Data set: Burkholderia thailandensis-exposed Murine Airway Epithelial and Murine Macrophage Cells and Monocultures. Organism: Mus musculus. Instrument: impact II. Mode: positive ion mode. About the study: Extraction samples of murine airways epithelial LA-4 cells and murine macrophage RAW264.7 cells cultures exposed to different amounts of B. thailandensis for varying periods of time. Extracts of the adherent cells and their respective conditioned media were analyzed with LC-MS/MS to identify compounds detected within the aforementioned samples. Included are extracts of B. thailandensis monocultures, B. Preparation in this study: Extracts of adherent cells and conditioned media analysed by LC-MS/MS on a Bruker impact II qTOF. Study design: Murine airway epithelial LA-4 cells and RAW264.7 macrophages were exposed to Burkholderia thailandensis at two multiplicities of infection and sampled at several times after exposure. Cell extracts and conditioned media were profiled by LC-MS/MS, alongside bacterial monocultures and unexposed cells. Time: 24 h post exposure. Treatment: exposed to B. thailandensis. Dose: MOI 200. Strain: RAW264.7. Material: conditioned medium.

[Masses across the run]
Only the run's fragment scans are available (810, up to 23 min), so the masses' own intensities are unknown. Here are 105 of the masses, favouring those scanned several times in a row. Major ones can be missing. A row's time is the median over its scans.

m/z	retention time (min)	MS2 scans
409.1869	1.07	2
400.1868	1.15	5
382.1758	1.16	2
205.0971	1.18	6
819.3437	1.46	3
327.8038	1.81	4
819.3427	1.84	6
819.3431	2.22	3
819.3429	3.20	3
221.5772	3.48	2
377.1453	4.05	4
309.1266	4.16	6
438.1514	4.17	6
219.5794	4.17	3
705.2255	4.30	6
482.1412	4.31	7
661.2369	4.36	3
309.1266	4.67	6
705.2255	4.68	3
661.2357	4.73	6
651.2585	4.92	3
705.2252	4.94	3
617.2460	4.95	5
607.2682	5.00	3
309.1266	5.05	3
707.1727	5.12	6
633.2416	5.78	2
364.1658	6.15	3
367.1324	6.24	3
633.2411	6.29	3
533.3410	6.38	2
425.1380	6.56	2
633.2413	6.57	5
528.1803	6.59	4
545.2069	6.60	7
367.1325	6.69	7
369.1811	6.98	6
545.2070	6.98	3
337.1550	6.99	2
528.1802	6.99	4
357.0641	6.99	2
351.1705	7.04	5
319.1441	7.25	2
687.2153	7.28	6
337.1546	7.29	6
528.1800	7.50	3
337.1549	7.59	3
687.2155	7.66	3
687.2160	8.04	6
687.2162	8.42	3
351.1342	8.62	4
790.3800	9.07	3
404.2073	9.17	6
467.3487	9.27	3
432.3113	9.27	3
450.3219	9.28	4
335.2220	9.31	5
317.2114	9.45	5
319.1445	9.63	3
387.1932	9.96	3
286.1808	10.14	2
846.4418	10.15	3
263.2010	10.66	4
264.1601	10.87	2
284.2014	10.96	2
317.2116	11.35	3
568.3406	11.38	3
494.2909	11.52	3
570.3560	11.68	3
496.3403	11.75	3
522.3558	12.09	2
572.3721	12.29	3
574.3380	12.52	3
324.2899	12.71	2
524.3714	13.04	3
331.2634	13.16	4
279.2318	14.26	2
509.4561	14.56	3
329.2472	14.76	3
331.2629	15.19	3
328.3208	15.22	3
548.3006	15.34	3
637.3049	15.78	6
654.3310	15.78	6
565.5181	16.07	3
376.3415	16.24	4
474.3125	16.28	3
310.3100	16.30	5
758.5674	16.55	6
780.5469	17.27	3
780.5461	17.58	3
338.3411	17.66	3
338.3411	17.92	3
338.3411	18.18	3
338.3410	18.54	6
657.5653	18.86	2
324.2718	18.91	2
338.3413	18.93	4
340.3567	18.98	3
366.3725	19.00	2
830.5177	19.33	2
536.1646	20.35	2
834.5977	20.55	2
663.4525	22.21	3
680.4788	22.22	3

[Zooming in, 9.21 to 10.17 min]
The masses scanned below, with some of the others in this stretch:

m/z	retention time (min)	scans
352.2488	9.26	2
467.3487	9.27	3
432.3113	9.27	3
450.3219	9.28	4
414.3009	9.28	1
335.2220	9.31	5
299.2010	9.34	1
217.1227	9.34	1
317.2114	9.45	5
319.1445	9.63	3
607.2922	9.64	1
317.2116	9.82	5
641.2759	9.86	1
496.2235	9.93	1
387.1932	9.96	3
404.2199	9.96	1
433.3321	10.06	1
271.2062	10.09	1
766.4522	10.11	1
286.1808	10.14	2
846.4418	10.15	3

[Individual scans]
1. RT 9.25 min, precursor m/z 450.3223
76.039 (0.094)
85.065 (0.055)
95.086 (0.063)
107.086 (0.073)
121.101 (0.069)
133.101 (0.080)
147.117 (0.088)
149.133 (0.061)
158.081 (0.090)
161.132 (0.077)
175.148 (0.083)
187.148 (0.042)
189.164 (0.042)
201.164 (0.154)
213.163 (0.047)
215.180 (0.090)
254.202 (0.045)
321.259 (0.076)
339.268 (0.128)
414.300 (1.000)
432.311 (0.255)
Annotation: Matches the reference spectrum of Glycoursodeoxycholic acid. Formula C26H43NO5, ion [M+H]+, structure CC(CCC(=O)NCC(=O)O)C1CCC2C3C(O)CC4CC(O)CCC4(C)C3CCC12C. The isomer glycodeoxycholic acid (CC(CCC(=O)NCC(=O)O)C1CCC2C3CCC4CC(O)CCC4(C)C3CC(O)C12C) fits about as well. Class: Steroids and steroid derivatives.
Peaks: 76.039 C2H6NO2+; 85.065 C5H9O+; 95.086 C7H11+; 107.086 C8H11+; 121.101 C9H13+; 133.101 C10H13+; 147.117 C11H15+; 149.133 C11H17+; 158.081 C7H12NO3+; 161.132 C12H17+; 175.148 C13H19+; 187.148 C14H19+; 189.164 C14H21+; 201.164 C15H21+; 213.163 C16H21+; 215.180 C16H23+; 321.259 C24H33+; 339.268 C24H35O+; 414.300 C26H40NO3+ (2 H2O lost); 432.311 C26H42NO4+ (H2O lost)

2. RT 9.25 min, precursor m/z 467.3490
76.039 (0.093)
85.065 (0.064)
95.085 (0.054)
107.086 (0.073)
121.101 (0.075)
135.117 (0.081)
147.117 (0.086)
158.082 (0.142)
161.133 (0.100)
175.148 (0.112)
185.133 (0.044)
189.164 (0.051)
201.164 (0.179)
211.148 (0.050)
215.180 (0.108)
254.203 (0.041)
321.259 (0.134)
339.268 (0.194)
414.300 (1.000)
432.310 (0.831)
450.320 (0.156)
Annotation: Elutes with scan 1, and together they fit one molecule, C26H43NO5, as [M+H]+ there and [M+NH4]+ here. [M+NH4]+ of C26H43NO5. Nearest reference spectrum Glycoursodeoxycholic acid, CC(CCC(=O)NCC(=O)O)C1CCC2C3C(O)CC4CC(O)CCC4(C)C3CCC12C; the fit is partial, so an isomer is as likely. (Lipids and lipid-like molecules / Steroids and steroid derivatives).
Peaks: 76.039 C2H6NO2+; 147.117 C11H15+; 158.082 C7H12NO3+; 161.133 C12H17+; 175.148 C13H19+; 189.164 C14H21+; 201.164 C15H21+; 211.148 C16H19+; 215.180 C16H23+; 321.259 C24H33+; 339.268 C24H35O+; 414.300 C26H40NO3+ (2 H2O + NH3 lost); 432.310 C26H42NO4+ (H2O + NH3 lost); 450.320 C26H44NO5+ (NH3 lost)

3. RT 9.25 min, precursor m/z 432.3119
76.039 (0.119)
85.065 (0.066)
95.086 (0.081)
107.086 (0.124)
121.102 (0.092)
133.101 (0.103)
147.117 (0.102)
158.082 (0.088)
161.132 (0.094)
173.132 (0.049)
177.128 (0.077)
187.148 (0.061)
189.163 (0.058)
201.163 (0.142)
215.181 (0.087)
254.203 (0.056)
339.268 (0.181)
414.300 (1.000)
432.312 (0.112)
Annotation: Appears at about the same time as scan 1, and together they fit one molecule, C26H43NO5, as [M+H]+ there and [M+H-H2O]+ here. That would make the ion C26H42NO4+.
Peaks: 76.039 C2H6NO2+; 85.065 C5H9O+; 95.086 C7H11+; 107.086 C8H11+; 121.102 C9H13+; 133.101 C10H13+; 147.117 C11H15+; 158.082 C7H12NO3+; 161.132 C12H17+; 173.132 C13H17+; 177.128 C12H17O+; 187.148 C14H19+; 189.163 C14H21+; 201.163 C15H21+; 215.181 C16H23+; 339.268 C24H35O+ (C2H7NO3 lost); 414.300 C26H40NO3+ (H2O lost); 432.312 C26H42NO4+ (precursor)

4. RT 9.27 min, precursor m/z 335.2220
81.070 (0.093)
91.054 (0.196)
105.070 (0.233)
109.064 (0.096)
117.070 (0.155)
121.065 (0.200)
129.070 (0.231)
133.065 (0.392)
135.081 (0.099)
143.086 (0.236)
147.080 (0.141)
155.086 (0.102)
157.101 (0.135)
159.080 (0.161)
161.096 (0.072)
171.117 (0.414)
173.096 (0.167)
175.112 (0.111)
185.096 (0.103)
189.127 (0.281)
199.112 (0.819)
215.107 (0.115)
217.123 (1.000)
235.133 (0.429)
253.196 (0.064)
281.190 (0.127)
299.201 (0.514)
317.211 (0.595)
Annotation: Ion formula C20H31O4+; adduct and structure open. (p = 1.00).
Peaks: 81.070 C6H9+; 91.054 C7H7+; 105.070 C8H9+; 109.064 C7H9O+; 117.070 C9H9+; 121.065 C8H9O+; 129.070 C10H9+; 133.065 C9H9O+; 135.081 C9H11O+; 143.086 C11H11+ (C9H20O4 lost); 147.080 C10H11O+ (C10H20O3 lost); 155.086 C12H11+; 157.101 C12H13+ (C8H18O4 lost); 159.080 C11H11O+ (C9H20O3 lost); 161.096 C11H13O+ (C9H18O3 lost); 171.117 C13H15+ (C7H16O4 lost); 173.096 C12H13O+ (C8H18O3 lost); 175.112 C12H15O+ (C8H16O3 lost); 189.127 C13H17O+ (C7H14O3 lost); 217.123 C14H17O2+ (C6H14O2 lost); 235.133 C14H19O3+ (C6H12O lost); 253.196 C19H25+; 281.190 C20H25O+ (3 H2O lost); 299.201 C20H27O2+ (2 H2O lost); 317.211 C20H29O3+ (H2O lost)

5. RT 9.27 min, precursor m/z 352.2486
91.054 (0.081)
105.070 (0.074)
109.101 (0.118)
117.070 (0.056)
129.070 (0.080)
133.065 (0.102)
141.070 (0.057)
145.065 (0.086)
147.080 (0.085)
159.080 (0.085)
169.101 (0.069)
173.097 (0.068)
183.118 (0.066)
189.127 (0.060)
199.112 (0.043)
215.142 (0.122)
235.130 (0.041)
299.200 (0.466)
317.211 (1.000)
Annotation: Ion formula C20H34NO4+; adduct and structure open. (p = 1.00). Likely class: Fatty Acyls.
Peaks: 91.054 C7H7+; 105.070 C8H9+; 109.101 C8H13+; 117.070 C9H9+; 129.070 C10H9+; 133.065 C9H9O+; 141.070 C11H9+; 145.065 C10H9O+; 147.080 C10H11O+; 159.080 C11H11O+; 169.101 C13H13+; 173.097 C12H13O+; 183.118 C14H15+; 189.127 C13H17O+ (C7H17NO3 lost); 299.200 C20H27O2+ (2 H2O + NH3 lost); 317.211 C20H29O3+ (H2O + NH3 lost)

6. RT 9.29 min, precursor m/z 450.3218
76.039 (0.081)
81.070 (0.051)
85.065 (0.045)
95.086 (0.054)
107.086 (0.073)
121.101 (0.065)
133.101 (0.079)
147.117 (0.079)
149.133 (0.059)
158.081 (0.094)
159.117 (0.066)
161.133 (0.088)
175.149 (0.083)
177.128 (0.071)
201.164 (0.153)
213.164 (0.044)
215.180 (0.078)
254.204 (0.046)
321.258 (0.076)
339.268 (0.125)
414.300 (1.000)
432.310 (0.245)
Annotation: [M+H]+ of Glycoursodeoxycholic acid (C26H43NO5); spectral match. C1CC2(C)C(C(C)CCC(=O)NCC(=O)O)CCC2C2C(O)CC3CC(O)CCC3(C)C12 The spectrum does not separate it from glycodeoxycholic acid (CC(CCC(=O)NCC(=O)O)C1CCC2C3CCC4CC(O)CCC4(C)C3CC(O)C12C). Belongs to Lipids and lipid-like molecules > Steroids and steroid derivatives.
Peaks: 76.039 C2H6NO2+; 81.070 C6H9+; 85.065 C5H9O+; 95.086 C7H11+; 107.086 C8H11+; 121.101 C9H13+; 133.101 C10H13+; 147.117 C11H15+; 149.133 C11H17+; 158.081 C7H12NO3+; 159.117 C12H15+; 161.133 C12H17+; 175.149 C13H19+; 177.128 C12H17O+; 201.164 C15H21+; 213.164 C16H21+; 215.180 C16H23+; 321.258 C24H33+; 339.268 C24H35O+; 414.300 C26H40NO3+ (2 H2O lost); 432.310 C26H42NO4+ (H2O lost)

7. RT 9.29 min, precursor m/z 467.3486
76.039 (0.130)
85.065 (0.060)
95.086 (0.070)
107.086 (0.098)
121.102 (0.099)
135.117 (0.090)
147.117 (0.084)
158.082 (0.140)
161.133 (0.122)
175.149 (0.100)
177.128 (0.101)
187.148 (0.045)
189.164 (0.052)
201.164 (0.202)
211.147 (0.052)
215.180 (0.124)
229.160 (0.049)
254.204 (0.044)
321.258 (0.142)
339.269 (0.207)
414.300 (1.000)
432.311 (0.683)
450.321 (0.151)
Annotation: Appears at about the same time as scan 1, and together they fit one molecule, C26H43NO5, as [M+H]+ there and [M+NH4]+ here. C26H43NO5, [M+NH4]+: Glycoursodeoxycholic acid or an isomer (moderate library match). CC(CCC(=O)NCC(=O)O)C1CCC2C3C(O)CC4CC(O)CCC4(C)C3CCC12C. (Lipids and lipid-like molecules / Steroids and steroid derivatives).
Peaks: 76.039 C2H6NO2+; 147.117 C11H15+; 158.082 C7H12NO3+; 161.133 C12H17+; 175.149 C13H19+; 177.128 C12H17O+; 189.164 C14H21+; 201.164 C15H21+; 211.147 C16H19+; 215.180 C16H23+; 321.258 C24H33+; 339.269 C24H35O+; 414.300 C26H40NO3+ (2 H2O + NH3 lost); 432.311 C26H42NO4+ (H2O + NH3 lost); 450.321 C26H44NO5+ (NH3 lost)

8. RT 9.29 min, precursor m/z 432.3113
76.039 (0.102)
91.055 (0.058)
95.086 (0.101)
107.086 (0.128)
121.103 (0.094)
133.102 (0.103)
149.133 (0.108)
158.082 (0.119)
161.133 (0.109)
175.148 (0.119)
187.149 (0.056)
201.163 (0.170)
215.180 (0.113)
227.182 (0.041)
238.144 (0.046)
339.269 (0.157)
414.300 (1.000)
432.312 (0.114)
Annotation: Comes out with scan 1, and the two masses fit one molecule, C26H43NO5, as [M+H]+ there and [M+H-H2O]+ here. That would make the ion C26H42NO4+.
Peaks: 76.039 C2H6NO2+; 91.055 C7H7+; 95.086 C7H11+; 107.086 C8H11+; 133.102 C10H13+; 149.133 C11H17+; 158.082 C7H12NO3+; 161.133 C12H17+; 175.148 C13H19+; 187.149 C14H19+; 201.163 C15H21+; 215.180 C16H23+; 238.144 C13H20NO3+ (C13H22O lost); 339.269 C24H35O+ (C2H7NO3 lost); 414.300 C26H40NO3+ (H2O lost); 432.312 C26H42NO4+ (precursor)

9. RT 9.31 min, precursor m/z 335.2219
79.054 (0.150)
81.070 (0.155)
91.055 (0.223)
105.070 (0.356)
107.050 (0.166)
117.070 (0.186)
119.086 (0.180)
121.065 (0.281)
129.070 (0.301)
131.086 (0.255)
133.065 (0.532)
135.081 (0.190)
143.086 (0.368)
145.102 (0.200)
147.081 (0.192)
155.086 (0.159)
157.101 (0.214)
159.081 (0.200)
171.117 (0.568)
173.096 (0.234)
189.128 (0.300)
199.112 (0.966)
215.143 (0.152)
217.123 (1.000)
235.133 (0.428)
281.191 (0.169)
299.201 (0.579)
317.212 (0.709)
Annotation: Ion formula C20H31O4+; adduct and structure open. (p = 1.00).
Peaks: 79.054 C6H7+; 81.070 C6H9+; 91.055 C7H7+; 105.070 C8H9+; 107.050 C7H7O+; 117.070 C9H9+; 119.086 C9H11+; 121.065 C8H9O+; 129.070 C10H9+; 131.086 C10H11+; 133.065 C9H9O+; 135.081 C9H11O+; 143.086 C11H11+ (C9H20O4 lost); 145.102 C11H13+ (C9H18O4 lost); 147.081 C10H11O+ (C10H20O3 lost); 155.086 C12H11+; 157.101 C12H13+ (C8H18O4 lost); 159.081 C11H11O+ (C9H20O3 lost); 171.117 C13H15+ (C7H16O4 lost); 173.096 C12H13O+ (C8H18O3 lost); 189.128 C13H17O+ (C7H14O3 lost); 215.143 C15H19O+ (C5H12O3 lost); 217.123 C14H17O2+ (C6H14O2 lost); 235.133 C14H19O3+ (C6H12O lost); 281.191 C20H25O+ (3 H2O lost); 299.201 C20H27O2+ (2 H2O lost); 317.212 C20H29O3+ (H2O lost)

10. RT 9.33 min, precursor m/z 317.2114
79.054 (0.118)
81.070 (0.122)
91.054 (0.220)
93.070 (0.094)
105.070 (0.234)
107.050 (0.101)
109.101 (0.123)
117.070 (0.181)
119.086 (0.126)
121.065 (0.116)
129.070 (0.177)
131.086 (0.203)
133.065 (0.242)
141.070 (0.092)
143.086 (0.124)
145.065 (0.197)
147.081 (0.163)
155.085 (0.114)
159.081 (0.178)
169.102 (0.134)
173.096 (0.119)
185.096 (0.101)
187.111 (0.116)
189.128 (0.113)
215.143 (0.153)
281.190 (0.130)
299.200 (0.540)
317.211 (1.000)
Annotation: Ion formula C20H29O3+; adduct and structure open. (p = 1.00).
Peaks: 79.054 C6H7+; 81.070 C6H9+; 91.054 C7H7+; 93.070 C7H9+; 105.070 C8H9+; 107.050 C7H7O+; 109.101 C8H13+; 117.070 C9H9+; 119.086 C9H11+ (C11H18O3 lost); 121.065 C8H9O+ (C12H20O2 lost); 129.070 C10H9+ (C10H20O3 lost); 131.086 C10H11+ (C10H18O3 lost); 133.065 C9H9O+ (C11H20O2 lost); 141.070 C11H9+ (C9H20O3 lost); 143.086 C11H11+ (C9H18O3 lost); 145.065 C10H9O+ (C10H20O2 lost); 147.081 C10H11O+ (C10H18O2 lost); 155.085 C12H11+ (C8H18O3 lost); 159.081 C11H11O+ (C9H18O2 lost); 169.102 C13H13+ (C7H16O3 lost); 173.096 C12H13O+ (C8H16O2 lost); 185.096 C13H13O+ (C7H16O2 lost); 187.111 C13H15O+ (C7H14O2 lost); 189.128 C13H17O+ (C7H12O2 lost); 215.143 C15H19O+ (C5H10O2 lost); 281.190 C20H25O+ (2 H2O lost); 299.200 C20H27O2+ (H2O lost); 317.211 C20H29O3+ (precursor)

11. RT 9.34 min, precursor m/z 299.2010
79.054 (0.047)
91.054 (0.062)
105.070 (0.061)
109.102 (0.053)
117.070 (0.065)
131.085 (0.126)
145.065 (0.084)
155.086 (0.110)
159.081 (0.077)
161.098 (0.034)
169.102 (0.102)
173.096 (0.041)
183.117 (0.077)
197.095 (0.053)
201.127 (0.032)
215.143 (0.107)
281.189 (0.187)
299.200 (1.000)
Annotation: Best ion formula, uncertain: C20H27O2+. A better scan would help confirm this. (p = 0.87).
Peaks: 79.054 C6H7+; 91.054 C7H7+; 105.070 C8H9+ (C12H18O2 lost); 109.102 C8H13+ (C12H14O2 lost); 117.070 C9H9+ (C11H18O2 lost); 131.085 C10H11+ (C10H16O2 lost); 145.065 C10H9O+ (C10H18O lost); 155.086 C12H11+ (C8H16O2 lost); 159.081 C11H11O+ (C9H16O lost); 169.102 C13H13+ (C7H14O2 lost); 173.096 C12H13O+ (C8H14O lost); 183.117 C14H15+ (C6H12O2 lost); 197.095 C14H13O+ (C6H14O lost); 201.127 C14H17O+ (C6H10O lost); 215.143 C15H19O+ (C5H8O lost); 281.189 C20H25O+ (H2O lost); 299.200 C20H27O2+ (precursor)

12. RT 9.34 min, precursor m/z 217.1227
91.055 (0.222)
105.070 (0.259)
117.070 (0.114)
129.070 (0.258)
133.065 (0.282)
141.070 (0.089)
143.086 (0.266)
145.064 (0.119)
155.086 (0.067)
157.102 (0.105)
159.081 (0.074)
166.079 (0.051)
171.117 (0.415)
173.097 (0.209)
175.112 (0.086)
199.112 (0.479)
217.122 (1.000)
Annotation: Ion formula C14H17O2+; adduct and structure open. (p = 1.00).
Peaks: 91.055 C7H7+ (C7H10O2 lost); 105.070 C8H9+ (C6H8O2 lost); 117.070 C9H9+ (C5H8O2 lost); 129.070 C10H9+ (C4H8O2 lost); 133.065 C9H9O+ (C5H8O lost); 141.070 C11H9+ (C3H8O2 lost); 143.086 C11H11+ (C3H6O2 lost); 145.064 C10H9O+ (C4H8O lost); 155.086 C12H11+ (C2H6O2 lost); 157.102 C12H13+ (C2H4O2 lost); 159.081 C11H11O+ (C3H6O lost); 166.079 C13H10+•; 171.117 C13H15+ (CH2O2 lost); 173.097 C12H13O+ (C2H4O lost); 175.112 C12H15O+ (C2H2O lost); 199.112 C14H15O+ (H2O lost); 217.122 C14H17O2+ (precursor)

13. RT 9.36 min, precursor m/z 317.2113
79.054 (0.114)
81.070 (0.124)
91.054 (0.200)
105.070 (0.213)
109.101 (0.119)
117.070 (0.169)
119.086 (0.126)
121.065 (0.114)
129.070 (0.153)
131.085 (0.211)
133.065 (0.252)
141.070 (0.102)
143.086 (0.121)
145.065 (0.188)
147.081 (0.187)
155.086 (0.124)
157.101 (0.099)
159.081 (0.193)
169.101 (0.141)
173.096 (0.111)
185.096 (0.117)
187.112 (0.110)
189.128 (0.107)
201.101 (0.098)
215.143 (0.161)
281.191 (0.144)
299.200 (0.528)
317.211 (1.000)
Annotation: Ion formula C20H29O3+; adduct and structure open. (p = 1.00).
Peaks: 79.054 C6H7+; 81.070 C6H9+; 91.054 C7H7+; 105.070 C8H9+; 109.101 C8H13+; 117.070 C9H9+; 119.086 C9H11+ (C11H18O3 lost); 121.065 C8H9O+ (C12H20O2 lost); 129.070 C10H9+ (C10H20O3 lost); 131.085 C10H11+ (C10H18O3 lost); 133.065 C9H9O+ (C11H20O2 lost); 141.070 C11H9+ (C9H20O3 lost); 143.086 C11H11+ (C9H18O3 lost); 145.065 C10H9O+ (C10H20O2 lost); 147.081 C10H11O+ (C10H18O2 lost); 155.086 C12H11+ (C8H18O3 lost); 157.101 C12H13+ (C8H16O3 lost); 159.081 C11H11O+ (C9H18O2 lost); 169.101 C13H13+ (C7H16O3 lost); 173.096 C12H13O+ (C8H16O2 lost); 185.096 C13H13O+ (C7H16O2 lost); 187.112 C13H15O+ (C7H14O2 lost); 189.128 C13H17O+ (C7H12O2 lost); 215.143 C15H19O+ (C5H10O2 lost); 281.191 C20H25O+ (2 H2O lost); 299.200 C20H27O2+ (H2O lost); 317.211 C20H29O3+ (precursor)

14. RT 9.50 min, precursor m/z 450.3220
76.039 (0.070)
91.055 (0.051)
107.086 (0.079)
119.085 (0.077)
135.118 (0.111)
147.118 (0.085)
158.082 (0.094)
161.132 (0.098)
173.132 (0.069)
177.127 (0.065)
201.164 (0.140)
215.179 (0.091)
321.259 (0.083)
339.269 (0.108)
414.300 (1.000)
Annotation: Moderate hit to Glycoursodeoxycholic acid, CC(CCC(=O)NCC(=O)O)C1CCC2C3C(O)CC4CC(O)CCC4(C)C3CCC12C; C26H43NO5 as [M+H]+. The formula is firmer than the structure. Could also be glycodeoxycholic acid (CC(CCC(=O)NCC(=O)O)C1CCC2C3CCC4CC(O)CCC4(C)C3CC(O)C12C). Belongs to Lipids and lipid-like molecules > Steroids and steroid derivatives.
Peaks: 76.039 C2H6NO2+; 158.082 C7H12NO3+; 161.132 C12H17+; 201.164 C15H21+; 215.179 C16H23+; 321.259 C24H33+; 339.269 C24H35O+; 414.300 C26H40NO3+ (2 H2O lost)

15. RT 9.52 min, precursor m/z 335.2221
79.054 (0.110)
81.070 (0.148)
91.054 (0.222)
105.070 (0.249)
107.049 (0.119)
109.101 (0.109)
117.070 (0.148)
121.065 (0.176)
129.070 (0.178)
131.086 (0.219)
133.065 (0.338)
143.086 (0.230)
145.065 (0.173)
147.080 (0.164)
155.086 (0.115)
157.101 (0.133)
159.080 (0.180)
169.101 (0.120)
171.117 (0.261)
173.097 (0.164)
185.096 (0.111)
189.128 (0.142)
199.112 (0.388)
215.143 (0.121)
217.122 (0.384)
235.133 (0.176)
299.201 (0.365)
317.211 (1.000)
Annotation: Ion formula C20H31O4+; adduct and structure open. (p = 1.00).
Peaks: 79.054 C6H7+; 81.070 C6H9+; 91.054 C7H7+; 105.070 C8H9+; 107.049 C7H7O+; 109.101 C8H13+; 117.070 C9H9+; 121.065 C8H9O+; 129.070 C10H9+; 131.086 C10H11+; 133.065 C9H9O+; 143.086 C11H11+ (C9H20O4 lost); 145.065 C10H9O+ (C10H22O3 lost); 147.080 C10H11O+ (C10H20O3 lost); 155.086 C12H11+; 157.101 C12H13+ (C8H18O4 lost); 159.080 C11H11O+ (C9H20O3 lost); 169.101 C13H13+; 171.117 C13H15+ (C7H16O4 lost); 173.097 C12H13O+ (C8H18O3 lost); 189.128 C13H17O+ (C7H14O3 lost); 215.143 C15H19O+ (C5H12O3 lost); 217.122 C14H17O2+ (C6H14O2 lost); 235.133 C14H19O3+ (C6H12O lost); 299.201 C20H27O2+ (2 H2O lost); 317.211 C20H29O3+ (H2O lost)
Structure candidates, most likely first: delta-12-PGJ2 (LMFA03010020), CCCCCC(O)CC=C1C(=O)C=CC1CC=CCCCC(=O)O as [M+H]+ (0.35); delta-12-Prostaglandin D2, CCCCCC(O)CC=C1C(=O)CC(O)C1CC=CCCCC(=O)O as [M+H-H2O]+ (0.14); something else (0.51)

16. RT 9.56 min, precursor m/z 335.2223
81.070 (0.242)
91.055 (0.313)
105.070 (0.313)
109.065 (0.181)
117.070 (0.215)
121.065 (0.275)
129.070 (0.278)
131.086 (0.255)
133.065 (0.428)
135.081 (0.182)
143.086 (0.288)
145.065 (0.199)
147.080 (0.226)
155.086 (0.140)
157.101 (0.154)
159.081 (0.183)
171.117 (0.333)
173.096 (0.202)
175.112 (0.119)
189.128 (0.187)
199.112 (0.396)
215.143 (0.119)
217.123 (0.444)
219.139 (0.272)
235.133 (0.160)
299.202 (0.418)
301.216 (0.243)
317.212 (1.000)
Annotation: Ion formula C20H31O4+; adduct and structure open. (p = 1.00).
Peaks: 81.070 C6H9+; 91.055 C7H7+; 105.070 C8H9+; 109.065 C7H9O+; 117.070 C9H9+; 121.065 C8H9O+; 129.070 C10H9+; 131.086 C10H11+; 133.065 C9H9O+; 135.081 C9H11O+; 143.086 C11H11+ (C9H20O4 lost); 145.065 C10H9O+ (C10H22O3 lost); 147.080 C10H11O+ (C10H20O3 lost); 155.086 C12H11+; 157.101 C12H13+ (C8H18O4 lost); 159.081 C11H11O+ (C9H20O3 lost); 171.117 C13H15+ (C7H16O4 lost); 173.096 C12H13O+ (C8H18O3 lost); 175.112 C12H15O+ (C8H16O3 lost); 189.128 C13H17O+ (C7H14O3 lost); 215.143 C15H19O+ (C5H12O3 lost); 217.123 C14H17O2+ (C6H14O2 lost); 219.139 C14H19O2+ (C6H12O2 lost); 235.133 C14H19O3+ (C6H12O lost); 299.202 C20H27O2+ (2 H2O lost); 317.212 C20H29O3+ (H2O lost)

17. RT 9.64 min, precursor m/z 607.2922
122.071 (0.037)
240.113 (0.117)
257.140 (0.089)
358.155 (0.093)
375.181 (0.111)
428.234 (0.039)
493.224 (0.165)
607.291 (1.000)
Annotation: Best ion formula, uncertain: C36H39N4O5+. (p = 0.58).
Peaks: 122.071 C6H8N3+; 240.113 C14H14N3O+; 358.155 C22H20N3O2+; 375.181 C22H23N4O2+; 428.234 C27H30N3O2+ (C9H9NO3 lost); 493.224 C30H29N4O3+ (C6H10O2 lost); 607.291 C36H39N4O5+ (precursor)
Structure candidates for C36H38N4O5 [M+H]+, most likely first: CCCc1nc(CC)n(C2=CCC(OC3CCC(=O)CC3)C=C2)c(=O)c1Cc1ccc(-c2ccccc2-c2noc(=O)[nH]2)cc1 (0.11); something else (0.89)

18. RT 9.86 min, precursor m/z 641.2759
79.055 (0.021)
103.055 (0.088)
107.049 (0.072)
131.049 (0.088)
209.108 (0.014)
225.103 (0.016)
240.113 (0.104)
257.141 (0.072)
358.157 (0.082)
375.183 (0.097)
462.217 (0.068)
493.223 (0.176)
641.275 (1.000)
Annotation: Fragments with one fitting formula: 103.055 C8H7+, 79.055 C6H7+.

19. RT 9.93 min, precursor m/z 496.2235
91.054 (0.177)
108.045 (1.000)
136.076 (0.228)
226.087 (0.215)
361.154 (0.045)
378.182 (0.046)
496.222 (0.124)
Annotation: Formula candidates: C28H35NO5P+ 0.09. Fragments with one fitting formula: 91.054 C7H7+. Often a marker: 91.054 (benzyl or tropylium); isomers are possible.

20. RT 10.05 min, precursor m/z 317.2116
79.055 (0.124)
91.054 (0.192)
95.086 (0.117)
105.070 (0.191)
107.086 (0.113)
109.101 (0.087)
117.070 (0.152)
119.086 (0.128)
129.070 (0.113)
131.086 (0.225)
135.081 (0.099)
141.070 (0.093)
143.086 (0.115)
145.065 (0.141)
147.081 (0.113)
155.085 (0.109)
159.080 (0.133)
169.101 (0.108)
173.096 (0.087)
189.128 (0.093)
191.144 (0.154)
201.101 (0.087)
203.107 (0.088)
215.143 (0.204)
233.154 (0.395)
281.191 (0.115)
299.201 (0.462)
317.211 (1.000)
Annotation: Ion formula C20H29O3+; adduct and structure open. (p = 1.00).
Peaks: 79.055 C6H7+; 91.054 C7H7+; 95.086 C7H11+; 105.070 C8H9+; 107.086 C8H11+; 109.101 C8H13+; 117.070 C9H9+; 119.086 C9H11+ (C11H18O3 lost); 129.070 C10H9+ (C10H20O3 lost); 131.086 C10H11+ (C10H18O3 lost); 135.081 C9H11O+ (C11H18O2 lost); 141.070 C11H9+ (C9H20O3 lost); 143.086 C11H11+ (C9H18O3 lost); 145.065 C10H9O+ (C10H20O2 lost); 147.081 C10H11O+ (C10H18O2 lost); 155.085 C12H11+ (C8H18O3 lost); 159.080 C11H11O+ (C9H18O2 lost); 169.101 C13H13+ (C7H16O3 lost); 173.096 C12H13O+ (C8H16O2 lost); 189.128 C13H17O+ (C7H12O2 lost); 191.144 C13H19O+ (C7H10O2 lost); 203.107 C13H15O2+ (C7H14O lost); 215.143 C15H19O+ (C5H10O2 lost); 233.154 C15H21O2+ (C5H8O lost); 281.191 C20H25O+ (2 H2O lost); 299.201 C20H27O2+ (H2O lost); 317.211 C20H29O3+ (precursor)

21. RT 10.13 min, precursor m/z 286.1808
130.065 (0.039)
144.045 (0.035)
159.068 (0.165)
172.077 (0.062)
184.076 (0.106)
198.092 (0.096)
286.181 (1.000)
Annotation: Level 4: C18H23NO2 | [M+H]+.
Peaks: 130.065 C9H8N+ (C9H16O2 lost); 144.045 C9H6NO+ (C9H18O lost); 159.068 C10H9NO+•; 172.077 C11H10NO+ (C7H14O lost); 184.076 C12H10NO+ (C6H14O lost); 198.092 C13H12NO+ (C5H12O lost); 286.181 C18H24NO2+ (precursor)

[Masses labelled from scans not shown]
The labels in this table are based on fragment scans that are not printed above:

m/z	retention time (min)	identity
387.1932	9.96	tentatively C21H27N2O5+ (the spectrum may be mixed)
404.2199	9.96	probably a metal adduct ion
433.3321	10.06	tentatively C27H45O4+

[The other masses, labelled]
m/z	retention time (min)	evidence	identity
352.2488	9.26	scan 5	C20H34NO4+
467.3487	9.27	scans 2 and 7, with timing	probably [M+NH4]+ of the molecule that gives 450.3219 (putatively Glycoursodeoxycholic acid or an isomer)
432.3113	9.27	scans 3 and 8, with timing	probably [M+H-H2O]+ of the molecule that gives 450.3219 (putatively Glycoursodeoxycholic acid or an isomer)
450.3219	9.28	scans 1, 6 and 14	putatively Glycoursodeoxycholic acid or an isomer, C26H43NO5 [M+H]+
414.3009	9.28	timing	probably [M+H-2H2O]+ of the molecule that gives 450.3219 (putatively Glycoursodeoxycholic acid or an isomer)
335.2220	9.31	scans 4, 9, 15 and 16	C20H31O4+
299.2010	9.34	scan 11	tentatively C20H27O2+
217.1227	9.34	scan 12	C14H17O2+
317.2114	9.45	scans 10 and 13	C20H29O3+
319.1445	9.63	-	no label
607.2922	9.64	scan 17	tentatively C36H39N4O5+
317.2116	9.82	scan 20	C20H29O3+
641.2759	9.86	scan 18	no label
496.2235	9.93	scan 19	no label
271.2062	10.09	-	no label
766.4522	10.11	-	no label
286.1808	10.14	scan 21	probably C18H23NO2 [M+H]+
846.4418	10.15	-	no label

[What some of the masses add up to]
- At 9.28 min, 4 masses probably come from one molecule, putatively Glycoursodeoxycholic acid or an isomer (C26H43NO5): 450.3219 [M+H]+, 467.3487 [M+NH4]+, 432.3113 [M+H-H2O]+ and 414.3009 [M+H-2H2O]+.